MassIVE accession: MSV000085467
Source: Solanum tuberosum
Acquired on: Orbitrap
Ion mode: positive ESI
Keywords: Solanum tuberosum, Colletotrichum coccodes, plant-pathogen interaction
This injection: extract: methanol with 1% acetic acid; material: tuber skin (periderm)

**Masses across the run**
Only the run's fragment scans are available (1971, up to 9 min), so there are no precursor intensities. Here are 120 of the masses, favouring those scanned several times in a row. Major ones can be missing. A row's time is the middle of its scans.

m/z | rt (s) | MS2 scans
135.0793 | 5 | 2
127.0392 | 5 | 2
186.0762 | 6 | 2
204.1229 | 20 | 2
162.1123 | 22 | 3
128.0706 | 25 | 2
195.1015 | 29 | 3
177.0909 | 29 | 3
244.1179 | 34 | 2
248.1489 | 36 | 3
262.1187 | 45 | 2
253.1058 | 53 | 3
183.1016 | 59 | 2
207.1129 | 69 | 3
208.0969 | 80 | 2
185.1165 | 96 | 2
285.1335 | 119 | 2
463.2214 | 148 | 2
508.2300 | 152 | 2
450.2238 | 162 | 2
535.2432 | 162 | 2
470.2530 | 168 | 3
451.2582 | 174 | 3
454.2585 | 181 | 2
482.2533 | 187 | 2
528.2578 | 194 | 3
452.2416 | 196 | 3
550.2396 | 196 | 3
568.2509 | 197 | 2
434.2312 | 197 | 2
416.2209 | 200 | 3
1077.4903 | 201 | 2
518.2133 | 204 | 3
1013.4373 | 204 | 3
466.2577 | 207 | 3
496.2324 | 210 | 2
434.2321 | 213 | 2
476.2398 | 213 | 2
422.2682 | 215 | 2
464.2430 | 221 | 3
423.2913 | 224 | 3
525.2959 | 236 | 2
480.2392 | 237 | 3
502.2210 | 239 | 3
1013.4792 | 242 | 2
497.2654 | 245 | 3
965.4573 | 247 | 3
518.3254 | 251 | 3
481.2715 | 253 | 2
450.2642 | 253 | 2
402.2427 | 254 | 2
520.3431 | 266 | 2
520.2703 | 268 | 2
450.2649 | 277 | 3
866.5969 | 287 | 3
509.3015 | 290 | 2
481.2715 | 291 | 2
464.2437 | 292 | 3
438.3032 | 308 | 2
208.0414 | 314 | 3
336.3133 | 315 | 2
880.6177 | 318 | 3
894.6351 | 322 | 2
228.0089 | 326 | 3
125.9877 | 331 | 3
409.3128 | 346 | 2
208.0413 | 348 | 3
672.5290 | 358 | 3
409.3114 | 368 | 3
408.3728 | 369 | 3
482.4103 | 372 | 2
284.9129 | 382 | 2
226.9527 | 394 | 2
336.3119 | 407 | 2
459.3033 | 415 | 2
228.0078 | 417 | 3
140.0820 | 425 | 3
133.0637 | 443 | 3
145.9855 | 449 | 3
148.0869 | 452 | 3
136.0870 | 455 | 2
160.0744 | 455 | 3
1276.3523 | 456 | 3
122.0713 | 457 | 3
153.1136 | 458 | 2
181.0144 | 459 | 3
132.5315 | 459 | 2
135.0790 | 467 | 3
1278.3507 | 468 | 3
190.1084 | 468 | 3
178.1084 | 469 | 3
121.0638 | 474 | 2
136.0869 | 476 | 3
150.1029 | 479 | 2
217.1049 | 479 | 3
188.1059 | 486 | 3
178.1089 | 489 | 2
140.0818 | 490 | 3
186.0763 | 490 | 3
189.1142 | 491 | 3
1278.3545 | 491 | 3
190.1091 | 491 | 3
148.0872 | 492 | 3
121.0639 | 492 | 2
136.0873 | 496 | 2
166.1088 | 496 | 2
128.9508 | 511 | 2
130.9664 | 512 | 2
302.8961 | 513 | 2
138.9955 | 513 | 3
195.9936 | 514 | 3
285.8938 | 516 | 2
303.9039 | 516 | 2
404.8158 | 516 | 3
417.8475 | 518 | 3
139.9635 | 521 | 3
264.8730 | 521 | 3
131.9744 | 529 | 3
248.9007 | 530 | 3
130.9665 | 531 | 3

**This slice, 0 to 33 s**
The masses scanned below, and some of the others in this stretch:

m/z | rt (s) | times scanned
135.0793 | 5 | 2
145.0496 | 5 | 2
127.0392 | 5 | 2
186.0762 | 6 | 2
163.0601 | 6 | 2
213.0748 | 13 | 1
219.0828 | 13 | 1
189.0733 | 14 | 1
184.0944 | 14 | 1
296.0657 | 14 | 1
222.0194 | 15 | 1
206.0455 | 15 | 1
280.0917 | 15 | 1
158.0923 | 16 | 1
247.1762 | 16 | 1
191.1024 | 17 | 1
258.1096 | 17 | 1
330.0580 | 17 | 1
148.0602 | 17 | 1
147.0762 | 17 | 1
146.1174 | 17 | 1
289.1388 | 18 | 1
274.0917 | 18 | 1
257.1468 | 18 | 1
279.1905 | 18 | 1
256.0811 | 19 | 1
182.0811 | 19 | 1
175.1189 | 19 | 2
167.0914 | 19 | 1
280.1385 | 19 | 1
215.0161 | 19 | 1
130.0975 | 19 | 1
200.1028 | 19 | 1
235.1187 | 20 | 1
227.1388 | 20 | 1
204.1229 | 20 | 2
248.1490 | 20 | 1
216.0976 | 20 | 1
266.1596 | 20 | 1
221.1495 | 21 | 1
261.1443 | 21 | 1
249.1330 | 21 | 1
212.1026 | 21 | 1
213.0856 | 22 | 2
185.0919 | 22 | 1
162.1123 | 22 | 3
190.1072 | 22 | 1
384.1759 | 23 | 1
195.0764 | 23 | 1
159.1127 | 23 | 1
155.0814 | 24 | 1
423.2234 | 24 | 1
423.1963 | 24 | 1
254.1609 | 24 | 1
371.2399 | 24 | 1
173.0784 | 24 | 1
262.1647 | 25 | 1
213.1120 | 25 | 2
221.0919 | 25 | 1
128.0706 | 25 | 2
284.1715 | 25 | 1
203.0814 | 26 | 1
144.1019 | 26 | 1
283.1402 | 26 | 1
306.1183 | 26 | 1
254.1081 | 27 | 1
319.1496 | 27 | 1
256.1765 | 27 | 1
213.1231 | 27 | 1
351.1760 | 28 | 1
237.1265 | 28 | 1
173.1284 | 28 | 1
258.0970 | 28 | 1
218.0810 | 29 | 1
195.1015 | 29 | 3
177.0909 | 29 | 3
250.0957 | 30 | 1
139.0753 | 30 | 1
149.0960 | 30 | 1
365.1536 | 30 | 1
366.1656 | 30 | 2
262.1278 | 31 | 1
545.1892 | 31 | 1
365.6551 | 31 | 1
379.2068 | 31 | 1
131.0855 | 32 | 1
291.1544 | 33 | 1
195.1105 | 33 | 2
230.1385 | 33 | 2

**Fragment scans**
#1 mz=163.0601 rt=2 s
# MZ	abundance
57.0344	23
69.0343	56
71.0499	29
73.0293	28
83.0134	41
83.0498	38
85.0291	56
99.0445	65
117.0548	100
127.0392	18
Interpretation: The ion is C6H11O5+. Confidence 1.00.
Peak formulas, by exact mass:
- 127.0392 C6H7O3+ loss of 2 H2O
- 117.0548 C5H9O3+ loss of CH2O2
- 99.0445 C5H7O2+ loss of CH2O2 + H2O
- 85.0291 C4H5O2+ loss of C2H6O3
- 83.0498 C5H7O+ loss of CH4O4
- 83.0134 C4H3O2+
- 73.0293 C3H5O2+ loss of C3H6O3
- 71.0499 C4H7O+ loss of C2H4O4
- 69.0343 C4H5O+ loss of C2H6O4
- 57.0344 C3H5O+

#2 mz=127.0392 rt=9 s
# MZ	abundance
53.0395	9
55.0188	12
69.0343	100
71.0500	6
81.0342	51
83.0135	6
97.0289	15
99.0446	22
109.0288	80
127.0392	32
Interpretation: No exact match. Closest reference: Monomethyl glutaric acid, COC(=O)CCCC(=O)O ([M+H-H2O]+ 129.0546), shifted by -2.0157 (-H2). Ion formula C6H7O3+. The formula is firmer than the structure.
Peak formulas, by exact mass:
- 127.0392 C6H7O3+ precursor
- 109.0288 C6H5O2+ loss of H2O
- 99.0446 C5H7O2+ loss of CO
- 97.0289 C5H5O2+ loss of CH2O
- 83.0135 C4H3O2+ loss of C2H4O
- 81.0342 C5H5O+ loss of CH2O2
- 71.0500 C4H7O+ loss of C2O2
- 69.0343 C4H5O+ loss of C2H2O2
- 55.0188 C3H3O+ loss of C3H4O2
- 53.0395 C4H5+ loss of C2H2O3

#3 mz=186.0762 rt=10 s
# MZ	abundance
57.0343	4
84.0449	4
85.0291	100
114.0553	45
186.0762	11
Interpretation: The ion is C8H12NO4+. Confidence 0.99.
Peak formulas, by exact mass:
- 186.0762 C8H12NO4+ precursor
- 114.0553 C5H8NO2+ loss of C3H4O2
- 85.0291 C4H5O2+
- 84.0449 C4H6NO+
- 57.0343 C3H5O+

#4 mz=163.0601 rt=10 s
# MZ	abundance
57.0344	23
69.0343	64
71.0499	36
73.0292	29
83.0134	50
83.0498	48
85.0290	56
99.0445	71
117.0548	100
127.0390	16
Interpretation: The ion is C6H11O5+. Confidence 1.00.
Peak formulas, by exact mass:
- 127.0390 C6H7O3+ loss of 2 H2O
- 117.0548 C5H9O3+ loss of CH2O2
- 99.0445 C5H7O2+ loss of CH2O2 + H2O
- 85.0290 C4H5O2+ loss of C2H6O3
- 83.0498 C5H7O+ loss of CH4O4
- 83.0134 C4H3O2+
- 73.0292 C3H5O2+ loss of C3H6O3
- 71.0499 C4H7O+ loss of C2H4O4
- 69.0343 C4H5O+ loss of C2H6O4
- 57.0344 C3H5O+

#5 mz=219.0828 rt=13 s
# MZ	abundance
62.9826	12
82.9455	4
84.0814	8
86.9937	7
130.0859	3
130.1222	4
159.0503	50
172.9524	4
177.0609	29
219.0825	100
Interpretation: Unknown.

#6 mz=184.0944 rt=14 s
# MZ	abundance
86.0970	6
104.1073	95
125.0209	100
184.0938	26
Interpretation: Ion C7H15NNaO3+, likely [M+Na]+ of C7H15NO3; structure open. Another ion of the same compound would help confirm this. Confidence 0.85.
Peak formulas, by exact mass:
- 184.0938 C7H15NNaO3+ precursor
- 125.0209 C4H6NaO3+ loss of C3H9N
- 104.1073 C5H14NO+ loss of C2HNaO2
- 86.0970 C5H12N+ loss of C2H3NaO3

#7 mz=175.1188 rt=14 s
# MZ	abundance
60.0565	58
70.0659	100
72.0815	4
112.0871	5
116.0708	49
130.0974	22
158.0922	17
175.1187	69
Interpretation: [M+H]+, C6H14N4O2, N=C(N)NCCCC(N)C(=O)O, Arginine [level 2]. (Organic acids and derivatives / Carboxylic acids and derivatives).
Peak formulas, by exact mass:
- 175.1187 C6H15N4O2+ precursor
- 158.0922 C6H12N3O2+ loss of NH3
- 130.0974 C5H12N3O+ loss of CH3NO
- 116.0708 C5H10NO2+ (piece *CCCC(N)C(=O)O)
- 112.0871 C5H10N3+ loss of CH5NO2
- 72.0815 C4H10N+
- 70.0659 C4H8N+

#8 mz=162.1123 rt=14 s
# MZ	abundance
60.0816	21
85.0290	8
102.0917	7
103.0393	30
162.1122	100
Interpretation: The ion is C7H16NO3+. Confidence 1.00.
Peak formulas, by exact mass:
- 162.1122 C7H16NO3+ precursor
- 103.0393 C4H7O3+ loss of C3H9N
- 102.0917 C5H12NO+ loss of C2H4O2
- 85.0290 C4H5O2+
- 60.0816 C3H10N+

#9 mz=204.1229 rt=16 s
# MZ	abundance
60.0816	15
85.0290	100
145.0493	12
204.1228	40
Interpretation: The ion is C9H18NO4+. Confidence 1.00. Likely class: Carboxylic acids and derivatives.
Peak formulas, by exact mass:
- 204.1228 C9H18NO4+ precursor
- 145.0493 C6H9O4+ loss of C3H9N
- 85.0290 C4H5O2+
- 60.0816 C3H10N+

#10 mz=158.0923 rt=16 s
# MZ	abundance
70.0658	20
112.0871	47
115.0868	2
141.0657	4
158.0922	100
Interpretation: Appears at about the same time as scan 7, and together they fit one molecule, C6H14N4O2, as [M+H]+ there and [M+H-NH3]+ here. That would make the ion C6H12N3O2+.
Peak formulas, by exact mass:
- 158.0922 C6H12N3O2+ precursor
- 141.0657 C6H9N2O2+ loss of NH3
- 115.0868 C5H11N2O+ loss of HNCO
- 112.0871 C5H10N3+ loss of CH2O2
- 70.0658 C4H8N+ loss of C2H4N2O2

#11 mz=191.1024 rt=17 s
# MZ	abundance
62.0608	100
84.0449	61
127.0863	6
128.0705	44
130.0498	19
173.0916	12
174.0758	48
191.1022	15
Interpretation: Tentatively n5-(2-hydroxyethyl)-l-glutamine, NC(CCC(=O)NCCO)C(=O)O (C7H14N2O4, [M+H]+). Confidence 0.65. Likely class: Carboxylic acids and derivatives.
Possible structures for C7H14N2O4 [M+H]+ (probability):
- n5-(2-hydroxyethyl)-l-glutamine, NC(CCC(=O)NCCO)C(=O)O, p=0.65
- 2-amino-5-(2-aminoethoxy)-5-oxopentanoic acid, NCCOC(=O)CCC(N)C(=O)O, p=0.12
- not listed, p=0.23
Peak formulas, by exact mass:
- 191.1022 C7H15N2O4+ precursor
- 174.0758 C7H12NO4+ loss of NH3
- 173.0916 C7H13N2O3+ loss of H2O
- 130.0498 C5H8NO3+ loss of C2H7NO
- 128.0705 C6H10NO2+ loss of CH5NO2
- 127.0863 C6H11N2O+ loss of CH2O2 + H2O
- 84.0449 C4H6NO+
- 62.0608 C2H8NO+

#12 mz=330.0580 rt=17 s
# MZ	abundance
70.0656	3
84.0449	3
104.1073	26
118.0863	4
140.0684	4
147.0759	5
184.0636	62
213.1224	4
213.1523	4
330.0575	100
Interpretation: By mass alone: 147.0759 C5H11N2O3+, 118.0863 C5H12NO2+, 104.1073 C5H14NO+, 84.0449 C4H6NO+, 70.0656 C4H8N+. Commonly read as 104.1073 (choline), though other structures fit.

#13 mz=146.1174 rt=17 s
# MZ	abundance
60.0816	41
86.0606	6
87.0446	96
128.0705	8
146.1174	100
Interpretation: Level 3: related to the [M]+ ion of Carnitine, C[N+](C)(C)CC(O)CC(=O)O, with -O (-15.9949 Da). Ion formula C7H16NO2+. The scaffold is a hypothesis.
Peak formulas, by exact mass:
- 146.1174 C7H16NO2+ precursor
- 87.0446 C4H7O2+ loss of C3H9N
- 86.0606 C4H8NO+ loss of C3H8O
- 60.0816 C3H10N+ loss of C4H6O2

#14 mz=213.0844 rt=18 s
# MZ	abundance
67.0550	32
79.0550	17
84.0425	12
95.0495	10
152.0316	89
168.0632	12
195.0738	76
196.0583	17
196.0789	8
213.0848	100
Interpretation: Comes out with scan 11, and together they fit one molecule, C7H14N2O4, as [M+H]+ there and [M+Na]+ here. The ion is then C7H14N2NaO4+.
Possible structures for C7H14N2O4 [M+Na]+ (probability):
- n5-(2-hydroxyethyl)-l-glutamine, NC(CCC(=O)NCCO)C(=O)O, p=0.43
- 2-amino-5-(2-aminoethoxy)-5-oxopentanoic acid, NCCOC(=O)CCC(N)C(=O)O, p=0.28
- O=C(C=C(O)NCCO)NCCO, p=0.07
- not listed, p=0.22
Peak formulas, by exact mass:
- 213.0848 C7H14N2NaO4+ precursor
- 196.0583 C7H11NNaO4+ loss of NH3
- 195.0738 C7H12N2NaO3+ loss of H2O
- 168.0632 C6H11NNaO3+ loss of CH3NO
- 152.0316 C5H7NNaO3+ loss of C2H7NO
- 95.0495 C6H7O+
- 84.0425 C2H7NNaO+
- 79.0550 C6H7+
- 67.0550 C5H7+

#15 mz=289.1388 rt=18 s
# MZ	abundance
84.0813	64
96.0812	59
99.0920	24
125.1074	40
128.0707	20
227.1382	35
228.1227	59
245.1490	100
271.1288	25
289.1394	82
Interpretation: Ion formula probably C12H21N2O6+. Confidence 0.63.
Peak formulas, by exact mass:
- 289.1394 C12H21N2O6+ precursor
- 271.1288 C12H19N2O5+ loss of H2O
- 245.1490 C11H21N2O4+ loss of CO2
- 228.1227 C11H18NO4+ loss of CH3NO2
- 227.1382 C11H19N2O3+ loss of CH2O3
- 128.0707 C6H10NO2+
- 125.1074 C7H13N2+
- 99.0920 C5H11N2+
- 96.0812 C6H10N+
- 84.0813 C5H10N+

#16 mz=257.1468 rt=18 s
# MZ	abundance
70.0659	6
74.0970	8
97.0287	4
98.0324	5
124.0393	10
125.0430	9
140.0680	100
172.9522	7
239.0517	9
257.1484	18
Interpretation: By mass alone: 74.0970 C4H12N+, 70.0659 C4H8N+.

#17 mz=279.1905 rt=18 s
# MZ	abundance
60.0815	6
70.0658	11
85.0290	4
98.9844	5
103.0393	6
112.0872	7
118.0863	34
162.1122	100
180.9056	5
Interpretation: By mass alone: 118.0863 C5H12NO2+, 103.0393 C4H7O3+, 70.0658 C4H8N+, 60.0815 C3H10N+. Tentative formulas, best first: C12H27N2O5+ 0.34.

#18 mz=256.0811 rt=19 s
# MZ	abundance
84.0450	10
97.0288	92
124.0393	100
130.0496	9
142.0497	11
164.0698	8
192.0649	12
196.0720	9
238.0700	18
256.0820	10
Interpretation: The ion is C11H14NO6+. Confidence 0.99.
Peak formulas, by exact mass:
- 256.0820 C11H14NO6+ precursor
- 192.0649 C10H10NO3+ loss of CH2O2 + H2O
- 142.0497 C6H8NO3+
- 130.0496 C5H8NO3+
- 124.0393 C6H6NO2+
- 97.0288 C5H5O2+
- 84.0450 C4H6NO+

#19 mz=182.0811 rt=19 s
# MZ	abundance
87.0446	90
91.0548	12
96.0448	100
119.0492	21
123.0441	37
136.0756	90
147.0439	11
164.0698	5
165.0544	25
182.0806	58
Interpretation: Tentatively Tyrosine, NC(Cc1ccc(O)cc1)C(=O)O (C9H11NO3, [M+H]+). Confidence 0.66.
Possible structures for C9H11NO3 [M+H]+ (probability):
- Tyrosine, NC(Cc1ccc(O)cc1)C(=O)O, p=0.66
- not listed, p=0.34
Peak formulas, by exact mass:
- 182.0806 C9H12NO3+ precursor
- 165.0544 C9H9O3+ loss of NH3
- 147.0439 C9H7O2+ loss of H2O + NH3
- 136.0756 C8H10NO+ loss of CH2O2
- 123.0441 C7H7O2+ loss of C2H5NO
- 119.0492 C8H7O+ loss of CH5NO2
- 96.0448 C5H6NO+ loss of C4H6O2
- 91.0548 C7H7+ loss of C2H5NO3
- 87.0446 C4H7O2+ loss of C5H5NO

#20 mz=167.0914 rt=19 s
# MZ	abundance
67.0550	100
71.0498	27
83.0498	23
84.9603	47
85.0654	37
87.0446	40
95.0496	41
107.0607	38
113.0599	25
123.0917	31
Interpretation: Ion C6H15O5+, likely [M+H]+ of C6H14O5; structure open. Confidence 0.95. Likely class: Organooxygen compounds.
Possible structures for C6H14O5 [M+H]+ (probability):
- Fucitol, CC(O)C(O)C(O)C(O)CO, p=0.10
- hexane-1,2,3,4,6-pentol, OCCC(O)C(O)C(O)CO, p=0.09
- 3-deoxyhexitol, OCC(O)CC(O)C(O)CO, p=0.06
- not listed, p=0.75
Peak formulas, by exact mass:
- 113.0599 C6H9O2+ loss of 3 H2O
- 95.0496 C6H7O+
- 87.0446 C4H7O2+
- 85.0654 C5H9O+
- 83.0498 C5H7O+
- 71.0498 C4H7O+
- 67.0550 C5H7+

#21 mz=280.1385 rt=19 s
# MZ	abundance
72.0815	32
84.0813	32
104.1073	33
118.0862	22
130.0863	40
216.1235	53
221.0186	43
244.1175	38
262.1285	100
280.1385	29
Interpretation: Ion C11H22NO7+, likely [M+H]+ of C11H21NO7; structure open. Confidence 0.96. Likely class: Carboxylic acids and derivatives.
Possible structures for C11H21NO7 [M+H]+ (probability):
- CC(C)C(NCC(=O)C(O)C(O)C(O)CO)C(=O)O, p=0.12
- N-(1-Deoxy-1-fructosyl)valine, CC(C)C(NCC1(O)OC(CO)C(O)C1O)C(=O)O, p=0.08
- N-(1-deoxy-fructopyranos-1-yl)-valine betaine, CC(C)C(NCC1(O)OCC(O)C(O)C1O)C(=O)O, p=0.06
- CC(C)C(NC(C=O)C(O)C(O)C(O)CO)C(=O)O, p=0.05
- not listed, p=0.69
Peak formulas, by exact mass:
- 280.1385 C11H22NO7+ precursor
- 262.1285 C11H20NO6+ loss of H2O
- 244.1175 C11H18NO5+ loss of 2 H2O
- 216.1235 C10H18NO4+ loss of CH2O2 + H2O
- 130.0863 C6H12NO2+
- 118.0862 C5H12NO2+
- 104.1073 C5H14NO+
- 84.0813 C5H10N+
- 72.0815 C4H10N+

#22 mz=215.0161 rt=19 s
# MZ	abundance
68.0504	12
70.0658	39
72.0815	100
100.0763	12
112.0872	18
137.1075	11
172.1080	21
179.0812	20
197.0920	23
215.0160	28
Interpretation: Reads as inorganic or metal-containing ion. A better scan would help confirm this. Confidence 0.78.

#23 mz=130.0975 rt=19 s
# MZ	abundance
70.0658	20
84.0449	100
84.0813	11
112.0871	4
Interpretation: The ion is C5H12N3O+. May be an in-source fragment. Confidence 0.98.
Peak formulas, by exact mass:
- 112.0871 C5H10N3+ loss of H2O
- 84.0449 C4H6NO+ loss of CH6N2
- 70.0658 C4H8N+ loss of CH4N2O

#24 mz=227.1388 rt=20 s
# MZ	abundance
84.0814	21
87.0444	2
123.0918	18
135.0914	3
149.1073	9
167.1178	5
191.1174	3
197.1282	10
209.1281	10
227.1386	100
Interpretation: The ion is C11H19N2O3+. Confidence 0.98.
Peak formulas, by exact mass:
- 227.1386 C11H19N2O3+ precursor
- 209.1281 C11H17N2O2+ loss of H2O
- 197.1282 C10H17N2O2+ loss of CH2O
- 191.1174 C11H15N2O+ loss of 2 H2O
- 167.1178 C9H15N2O+ loss of C2H4O2
- 149.1073 C9H13N2+ loss of C2H6O3
- 135.0914 C8H11N2+ loss of C3H8O3
- 123.0918 C7H11N2+
- 87.0444 C4H7O2+
- 84.0814 C5H10N+

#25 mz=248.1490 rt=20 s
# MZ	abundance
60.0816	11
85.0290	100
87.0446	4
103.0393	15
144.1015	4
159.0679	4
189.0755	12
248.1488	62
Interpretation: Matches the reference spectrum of CAR 4:0;O: C11H21NO5, ion [M+H]+. Class: acylcarnitine.
Peak formulas, by exact mass:
- 248.1488 C11H22NO5+ precursor
- 189.0755 C8H13O5+ loss of C3H9N
- 144.1015 C7H14NO2+
- 103.0393 C4H7O3+
- 85.0290 C4H5O2+
- 60.0816 C3H10N+

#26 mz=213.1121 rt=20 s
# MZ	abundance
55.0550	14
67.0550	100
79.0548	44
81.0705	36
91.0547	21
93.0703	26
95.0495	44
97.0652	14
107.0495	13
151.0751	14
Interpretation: Level 3: related to the [M+H]+ ion of Jasmonic acid, CCC=CCC1C(=O)CCC1CC(=O)O, with +O -CH2 (+1.9793 Da). Ion C11H17O4+, neutral C11H16O4. The formula is firmer than the structure.
Peak formulas, by exact mass:
- 107.0495 C7H7O+
- 97.0652 C6H9O+
- 95.0495 C6H7O+
- 93.0703 C7H9+
- 91.0547 C7H7+
- 81.0705 C6H9+
- 79.0548 C6H7+
- 67.0550 C5H7+
- 55.0550 C4H7+

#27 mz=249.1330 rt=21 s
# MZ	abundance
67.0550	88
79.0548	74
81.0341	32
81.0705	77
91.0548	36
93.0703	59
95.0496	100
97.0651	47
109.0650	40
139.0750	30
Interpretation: Ion formula probably C11H21O6+. Confidence 0.88.
Peak formulas, by exact mass:
- 139.0750 C8H11O2+
- 109.0650 C7H9O+
- 97.0651 C6H9O+
- 95.0496 C6H7O+
- 93.0703 C7H9+
- 91.0548 C7H7+
- 81.0705 C6H9+
- 81.0341 C5H5O+
- 79.0548 C6H7+
- 67.0550 C5H7+

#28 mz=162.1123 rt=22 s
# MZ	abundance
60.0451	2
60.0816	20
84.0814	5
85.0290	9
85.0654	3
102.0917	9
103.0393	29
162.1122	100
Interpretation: The ion is C7H16NO3+. Confidence 1.00.
Peak formulas, by exact mass:
- 162.1122 C7H16NO3+ precursor
- 103.0393 C4H7O3+ loss of C3H9N
- 102.0917 C5H12NO+ loss of C2H4O2
- 85.0654 C5H9O+ loss of C2H7NO2
- 85.0290 C4H5O2+
- 84.0814 C5H10N+ loss of C2H6O3
- 60.0816 C3H10N+
- 60.0451 C2H6NO+

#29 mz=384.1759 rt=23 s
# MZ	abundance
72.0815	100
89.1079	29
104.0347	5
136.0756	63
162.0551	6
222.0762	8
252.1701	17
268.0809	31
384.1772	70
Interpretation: Ion formula probably C17H26N3O7+. Another ion of the same compound would help confirm this. Confidence 0.87.
Peak formulas, by exact mass:
- 384.1772 C17H26N3O7+ precursor
- 268.0809 C12H14NO6+
- 252.1701 C13H22N3O2+
- 222.0762 C11H12NO4+
- 162.0551 C9H8NO2+
- 136.0756 C8H10NO+
- 104.0347 C3H6NO3+
- 89.1079 C4H13N2+
- 72.0815 C4H10N+

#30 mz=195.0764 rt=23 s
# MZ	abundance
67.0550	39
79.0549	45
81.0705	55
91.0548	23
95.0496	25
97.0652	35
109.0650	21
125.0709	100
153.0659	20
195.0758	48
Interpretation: Ion C9H11N2O3+, likely [M+H]+ of C9H10N2O3; structure open. Confidence 0.70.
Peak formulas, by exact mass:
- 195.0758 C9H11N2O3+ precursor
- 153.0659 C7H9N2O2+ loss of C2H2O
- 125.0709 C6H9N2O+ loss of C3H2O2
- 109.0650 C7H9O+ loss of C2H2N2O2
- 97.0652 C6H9O+ loss of C3H2N2O2
- 95.0496 C6H7O+
- 91.0548 C7H7+
- 81.0705 C6H9+
- 79.0549 C6H7+
- 67.0550 C5H7+

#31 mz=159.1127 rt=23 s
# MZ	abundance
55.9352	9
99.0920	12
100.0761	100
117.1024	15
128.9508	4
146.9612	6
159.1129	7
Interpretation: Tentatively N-(3-acetamidopropyl)acetamide, CC(=O)NCCCNC(C)=O (C7H14N2O2, [M+H]+). Confidence 0.70. Likely class: Carboxylic acids and derivatives.
Possible structures for C7H14N2O2 [M+H]+ (probability):
- N-(3-acetamidopropyl)acetamide, CC(=O)NCCCNC(C)=O, p=0.70
- not listed, p=0.30
Peak formulas, by exact mass:
- 159.1129 C7H15N2O2+ precursor
- 117.1024 C5H13N2O+ loss of C2H2O
- 100.0761 C5H10NO+ loss of C2H5NO
- 99.0920 C5H11N2+ loss of C2H4O2

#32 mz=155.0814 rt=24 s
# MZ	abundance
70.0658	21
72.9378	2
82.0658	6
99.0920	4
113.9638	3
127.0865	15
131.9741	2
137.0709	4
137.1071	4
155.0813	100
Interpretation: [M+H]+ of C7H10N2O2; probably Cyclo-prolylglycine, O=C1NCC(=O)N2CCCC12 or a near isomer. Confidence 0.89. Likely class: Carboxylic acids and derivatives.
Peak formulas, by exact mass:
- 155.0813 C7H11N2O2+ precursor
- 137.0709 C7H9N2O+ loss of H2O
- 127.0865 C6H11N2O+ loss of CO
- 99.0920 C5H11N2+ loss of C2O2
- 82.0658 C5H8N+ loss of C2H3NO2
- 70.0658 C4H8N+ loss of C3H3NO2

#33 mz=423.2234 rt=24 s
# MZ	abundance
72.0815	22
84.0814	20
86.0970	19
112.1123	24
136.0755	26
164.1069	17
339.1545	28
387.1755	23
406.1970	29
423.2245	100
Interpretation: Ion formula probably C20H31N4O6+. Confidence 0.56.
Possible structures for C20H30N4O6 [M+H]+ (probability):
- TMC-52B, NCCCNCCCCNC(=O)C(Cc1ccc(O)cc1)NC(=O)C1OC1C(=O)O, p=0.07
- NCCCCN(CCCN)C(=O)C(Cc1ccc(O)cc1)NC(=O)C1OC1C(=O)O, p=0.06
- TMC-52A, NCCCCNCCCNC(=O)C(Cc1ccc(O)cc1)NC(=O)C1OC1C(=O)O, p=0.04
- not listed, p=0.83
Peak formulas, by exact mass:
- 423.2245 C20H31N4O6+ precursor
- 406.1970 C20H28N3O6+ loss of NH3
- 339.1545 C16H23N2O6+ loss of C4H8N2
- 164.1069 C10H14NO+
- 136.0755 C8H10NO+
- 112.1123 C7H14N+
- 86.0970 C5H12N+
- 84.0814 C5H10N+
- 72.0815 C4H10N+

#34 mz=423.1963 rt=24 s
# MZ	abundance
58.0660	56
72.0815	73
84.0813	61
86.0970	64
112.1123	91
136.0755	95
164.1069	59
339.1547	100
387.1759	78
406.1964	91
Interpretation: Ion C17H31N2O10+, likely [M+H]+ of C17H30N2O10; structure open. Confidence 0.76.
Peak formulas, by exact mass:
- 406.1964 C17H30N2O9+•
- 387.1759 C17H27N2O8+ loss of 2 H2O
- 339.1547 C16H23N2O6+
- 164.1069 C10H14NO+
- 136.0755 C8H10NO+
- 112.1123 C7H14N+
- 86.0970 C5H12N+
- 84.0813 C5H10N+
- 72.0815 C4H10N+
- 58.0660 C3H8N+

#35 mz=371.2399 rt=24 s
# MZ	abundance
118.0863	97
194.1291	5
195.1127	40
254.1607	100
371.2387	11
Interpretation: By mass alone: 118.0863 C5H12NO2+.

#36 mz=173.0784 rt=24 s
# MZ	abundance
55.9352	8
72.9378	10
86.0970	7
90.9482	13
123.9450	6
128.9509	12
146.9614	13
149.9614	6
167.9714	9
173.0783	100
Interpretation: Reads as inorganic or metal-containing ion. Confidence 0.80.

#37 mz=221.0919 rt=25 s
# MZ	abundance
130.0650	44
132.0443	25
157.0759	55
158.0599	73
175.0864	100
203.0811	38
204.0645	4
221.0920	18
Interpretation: Tentatively Oxindolylalanine, NC(CC1C(=O)Nc2ccccc21)C(=O)O (C11H12N2O3, [M+H]+). Confidence 0.64. Likely class: Indoles and derivatives.
Possible structures for C11H12N2O3 [M+H]+ (probability):
- Oxindolylalanine, NC(CC1C(=O)Nc2ccccc21)C(=O)O, p=0.64
- O=C(O)C1CC2c3ccccc3NOC2N1, p=0.04
- 2-(3-amino-2-oxo-3,4-dihydro-1H-quinolin-4-yl)acetic acid, NC1C(=O)Nc2ccccc2C1CC(=O)O, p=0.04
- O=C(O)C1CC2(O)c3ccccc3NC2N1, p=0.03
- not listed, p=0.25
Peak formulas, by exact mass:
- 221.0920 C11H13N2O3+ precursor
- 203.0811 C11H11N2O2+ loss of H2O
- 175.0864 C10H11N2O+ loss of CH2O2
- 158.0599 C10H8NO+ loss of CH5NO2
- 157.0759 C10H9N2+ loss of CH2O2 + H2O
- 132.0443 C8H6NO+ loss of C3H7NO2
- 130.0650 C9H8N+ loss of C2H5NO3

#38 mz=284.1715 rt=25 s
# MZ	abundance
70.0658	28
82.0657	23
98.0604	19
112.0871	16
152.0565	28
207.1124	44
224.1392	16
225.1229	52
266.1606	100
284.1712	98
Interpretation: Ion C12H22N5O3+, likely [M+H]+ of C12H21N5O3; structure open. Confidence 0.85. Likely class: Carboxylic acids and derivatives.
Peak formulas, by exact mass:
- 284.1712 C12H22N5O3+ precursor
- 266.1606 C12H20N5O2+ loss of H2O
- 224.1392 C11H18N3O2+ loss of CH4N2O
- 152.0565 C5H6N5O+
- 112.0871 C5H10N3+
- 98.0604 C5H8NO+
- 82.0657 C5H8N+
- 70.0658 C4H8N+

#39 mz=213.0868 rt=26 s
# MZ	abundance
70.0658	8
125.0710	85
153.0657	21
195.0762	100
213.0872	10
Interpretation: Appears at about the same time as scan 11, and the two masses fit one molecule, C7H14N2O4, as [M+H]+ there and [M+Na]+ here. Without that clue: [M+H]+ of C9H12N2O4; a weak lead is O=C(O)CC1NC(=O)C2CCCN2C1=O or something close to it. Confidence 0.57. Likely class: Carboxylic acids and derivatives.
Peak formulas, by exact mass:
- 213.0872 C9H13N2O4+ precursor
- 195.0762 C9H11N2O3+ loss of H2O
- 153.0657 C7H9N2O2+ loss of C2H4O2
- 125.0710 C6H9N2O+ loss of C3H4O3
- 70.0658 C4H8N+

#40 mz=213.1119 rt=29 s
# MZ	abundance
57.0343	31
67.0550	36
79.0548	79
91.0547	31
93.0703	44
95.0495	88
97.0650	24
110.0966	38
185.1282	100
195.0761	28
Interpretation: Precursor loses C6H10O4 to 67.0550. By mass alone: 110.0966 C7H12N+, 93.0703 C7H9+, 91.0547 C7H7+, 79.0548 C6H7+, 67.0550 C5H7+, 57.0343 C3H5O+. Commonly read as 91.0547 (benzyl or tropylium), though other structures fit.

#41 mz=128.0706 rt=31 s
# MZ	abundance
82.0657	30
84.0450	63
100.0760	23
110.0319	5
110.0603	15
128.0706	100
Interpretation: Level 3: related to the [M+H-H2O]+ ion of 5-aminopentanoate, NCCCCC(=O)O, with +CO (+27.9949 Da). That gives C6H10NO2+. The formula is firmer than the structure.
Peak formulas, by exact mass:
- 128.0706 C6H10NO2+ precursor
- 110.0603 C6H8NO+ loss of H2O
- 100.0760 C5H10NO+ loss of CO
- 84.0450 C4H6NO+ loss of C2H4O
- 82.0657 C5H8N+ loss of CH2O2

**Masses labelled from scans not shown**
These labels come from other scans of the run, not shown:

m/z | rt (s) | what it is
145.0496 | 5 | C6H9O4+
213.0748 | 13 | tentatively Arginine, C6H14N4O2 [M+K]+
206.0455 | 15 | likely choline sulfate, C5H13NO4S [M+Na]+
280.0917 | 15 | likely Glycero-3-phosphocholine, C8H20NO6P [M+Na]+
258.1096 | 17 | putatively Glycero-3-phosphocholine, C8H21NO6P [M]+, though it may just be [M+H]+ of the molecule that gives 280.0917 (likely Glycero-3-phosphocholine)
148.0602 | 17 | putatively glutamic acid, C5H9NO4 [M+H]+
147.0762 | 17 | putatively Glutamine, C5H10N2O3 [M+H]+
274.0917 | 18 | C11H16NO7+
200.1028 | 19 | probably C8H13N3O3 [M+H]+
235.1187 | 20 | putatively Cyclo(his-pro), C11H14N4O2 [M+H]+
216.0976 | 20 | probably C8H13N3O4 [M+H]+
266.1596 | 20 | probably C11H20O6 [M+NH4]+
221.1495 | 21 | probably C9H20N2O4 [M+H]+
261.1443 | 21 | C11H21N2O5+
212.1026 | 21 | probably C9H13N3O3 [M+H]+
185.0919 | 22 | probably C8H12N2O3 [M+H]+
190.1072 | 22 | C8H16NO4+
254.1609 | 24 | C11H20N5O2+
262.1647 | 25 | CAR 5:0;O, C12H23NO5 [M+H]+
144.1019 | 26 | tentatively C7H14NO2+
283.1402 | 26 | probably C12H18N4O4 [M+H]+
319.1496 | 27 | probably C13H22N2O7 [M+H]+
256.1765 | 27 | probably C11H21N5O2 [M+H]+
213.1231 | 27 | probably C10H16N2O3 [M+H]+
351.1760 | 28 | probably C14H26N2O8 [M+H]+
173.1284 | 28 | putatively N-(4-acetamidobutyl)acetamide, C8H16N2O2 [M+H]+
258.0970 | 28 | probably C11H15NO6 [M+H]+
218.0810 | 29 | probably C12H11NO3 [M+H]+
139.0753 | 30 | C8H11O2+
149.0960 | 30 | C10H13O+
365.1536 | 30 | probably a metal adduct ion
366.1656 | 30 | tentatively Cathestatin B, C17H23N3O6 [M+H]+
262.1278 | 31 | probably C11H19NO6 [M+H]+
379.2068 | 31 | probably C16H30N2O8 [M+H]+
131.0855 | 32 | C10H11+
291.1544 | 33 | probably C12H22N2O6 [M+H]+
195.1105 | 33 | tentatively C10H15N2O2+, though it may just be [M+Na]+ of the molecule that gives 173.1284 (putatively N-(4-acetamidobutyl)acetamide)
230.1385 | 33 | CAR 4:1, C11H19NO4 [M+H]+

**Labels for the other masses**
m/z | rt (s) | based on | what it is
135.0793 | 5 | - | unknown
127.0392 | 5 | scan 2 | C6H7O3+
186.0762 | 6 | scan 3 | C8H12NO4+
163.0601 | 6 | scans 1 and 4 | C6H11O5+
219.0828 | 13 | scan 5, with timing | probably [M+2Na-H]+ of the molecule that gives 213.0748 (tentatively Arginine)
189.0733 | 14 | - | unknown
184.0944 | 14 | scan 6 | probably C7H15NO3 [M+Na]+
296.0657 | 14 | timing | probably [M+K]+ of the molecule that gives 280.0917 (likely Glycero-3-phosphocholine)
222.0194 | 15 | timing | probably [M+K]+ of the molecule that gives 206.0455 (likely choline sulfate)
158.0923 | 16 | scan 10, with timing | probably [M+H-NH3]+ of the molecule that gives 175.1189 (putatively Arginine)
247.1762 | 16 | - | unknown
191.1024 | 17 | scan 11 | tentatively n5-(2-hydroxyethyl)-l-glutamine, C7H14N2O4 [M+H]+
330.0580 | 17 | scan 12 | unknown
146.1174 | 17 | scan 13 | C7H16NO2+
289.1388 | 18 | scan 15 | tentatively C12H21N2O6+
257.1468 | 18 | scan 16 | unknown
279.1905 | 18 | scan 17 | unknown
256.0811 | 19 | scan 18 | C11H14NO6+
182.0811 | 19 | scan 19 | tentatively Tyrosine, C9H11NO3 [M+H]+
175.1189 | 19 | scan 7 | putatively Arginine, C6H14N4O2 [M+H]+
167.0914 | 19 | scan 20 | probably C6H14O5 [M+H]+
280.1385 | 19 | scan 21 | probably C11H21NO7 [M+H]+
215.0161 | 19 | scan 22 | probably an inorganic or metal-containing ion
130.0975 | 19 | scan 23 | C5H12N3O+
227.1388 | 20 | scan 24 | C11H19N2O3+
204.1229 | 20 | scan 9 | C9H18NO4+
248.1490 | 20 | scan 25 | putatively CAR 4:0;O, C11H21NO5 [M+H]+
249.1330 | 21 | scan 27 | tentatively C11H21O6+
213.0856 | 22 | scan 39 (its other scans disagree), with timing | tentatively O=C(O)CC1NC(=O)C2CCCN2C1=O or an isomer, C9H12N2O4 [M+H]+, though it may just be [M+Na]+ of the molecule that gives 191.1024 (tentatively n5-(2-hydroxyethyl)-l-glutamine)
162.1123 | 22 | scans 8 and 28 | C7H16NO3+
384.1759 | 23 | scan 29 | tentatively C17H26N3O7+
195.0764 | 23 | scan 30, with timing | probably [M+H-NH3]+ of the molecule that gives 212.1026 (C9H13N3O3)
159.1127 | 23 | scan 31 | tentatively N-(3-acetamidopropyl)acetamide, C7H14N2O2 [M+H]+
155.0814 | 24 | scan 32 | likely Cyclo-prolylglycine or an isomer, C7H10N2O2 [M+H]+
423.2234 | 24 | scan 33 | tentatively C20H31N4O6+
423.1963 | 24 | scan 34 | probably C17H30N2O10 [M+H]+
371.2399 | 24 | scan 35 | unknown
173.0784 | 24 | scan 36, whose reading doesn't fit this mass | unknown
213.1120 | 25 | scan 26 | probably C11H16O4 [M+H]+
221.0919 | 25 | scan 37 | tentatively Oxindolylalanine, C11H12N2O3 [M+H]+
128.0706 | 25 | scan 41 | C6H10NO2+
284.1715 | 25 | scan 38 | probably C12H21N5O3 [M+H]+
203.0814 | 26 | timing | probably [M+H-H2O]+ of the molecule that gives 221.0919 (tentatively Oxindolylalanine)
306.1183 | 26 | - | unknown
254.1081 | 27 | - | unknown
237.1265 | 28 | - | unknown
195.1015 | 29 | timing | probably [M+H-H2O]+ of the molecule that gives 213.1120 (C11H16O4)
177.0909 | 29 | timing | probably [M+H-2H2O]+ of the molecule that gives 213.1120 (C11H16O4)
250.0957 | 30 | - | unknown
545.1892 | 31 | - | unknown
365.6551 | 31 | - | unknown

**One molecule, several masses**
- At 13 s, 2 masses probably come from one molecule, tentatively Arginine (C6H14N4O2): 213.0748 [M+K]+ and 219.0828 [M+2Na-H]+.
- At 15 s, 2 masses probably come from one molecule, likely choline sulfate (C5H13NO4S): 206.0455 [M+Na]+ and 222.0194 [M+K]+.
- At 15 s, 2 masses probably come from one molecule, likely Glycero-3-phosphocholine (C8H20NO6P): 280.0917 [M+Na]+ and 296.0657 [M+K]+.
- At 19 s, 2 masses probably come from one molecule, putatively Arginine (C6H14N4O2): 175.1189 [M+H]+ and 158.0923 [M+H-NH3]+.
- At 21 s, 2 masses probably come from one molecule, C9H13N3O3: 212.1026 [M+H]+ and 195.0764 [M+H-NH3]+.
- At 25 s, 3 masses probably come from one molecule, C11H16O4: 213.1120 [M+H]+, 195.1015 [M+H-H2O]+ and 177.0909 [M+H-2H2O]+.
- At 25 s, 2 masses probably come from one molecule, tentatively Oxindolylalanine (C11H12N2O3): 221.0919 [M+H]+ and 203.0814 [M+H-H2O]+.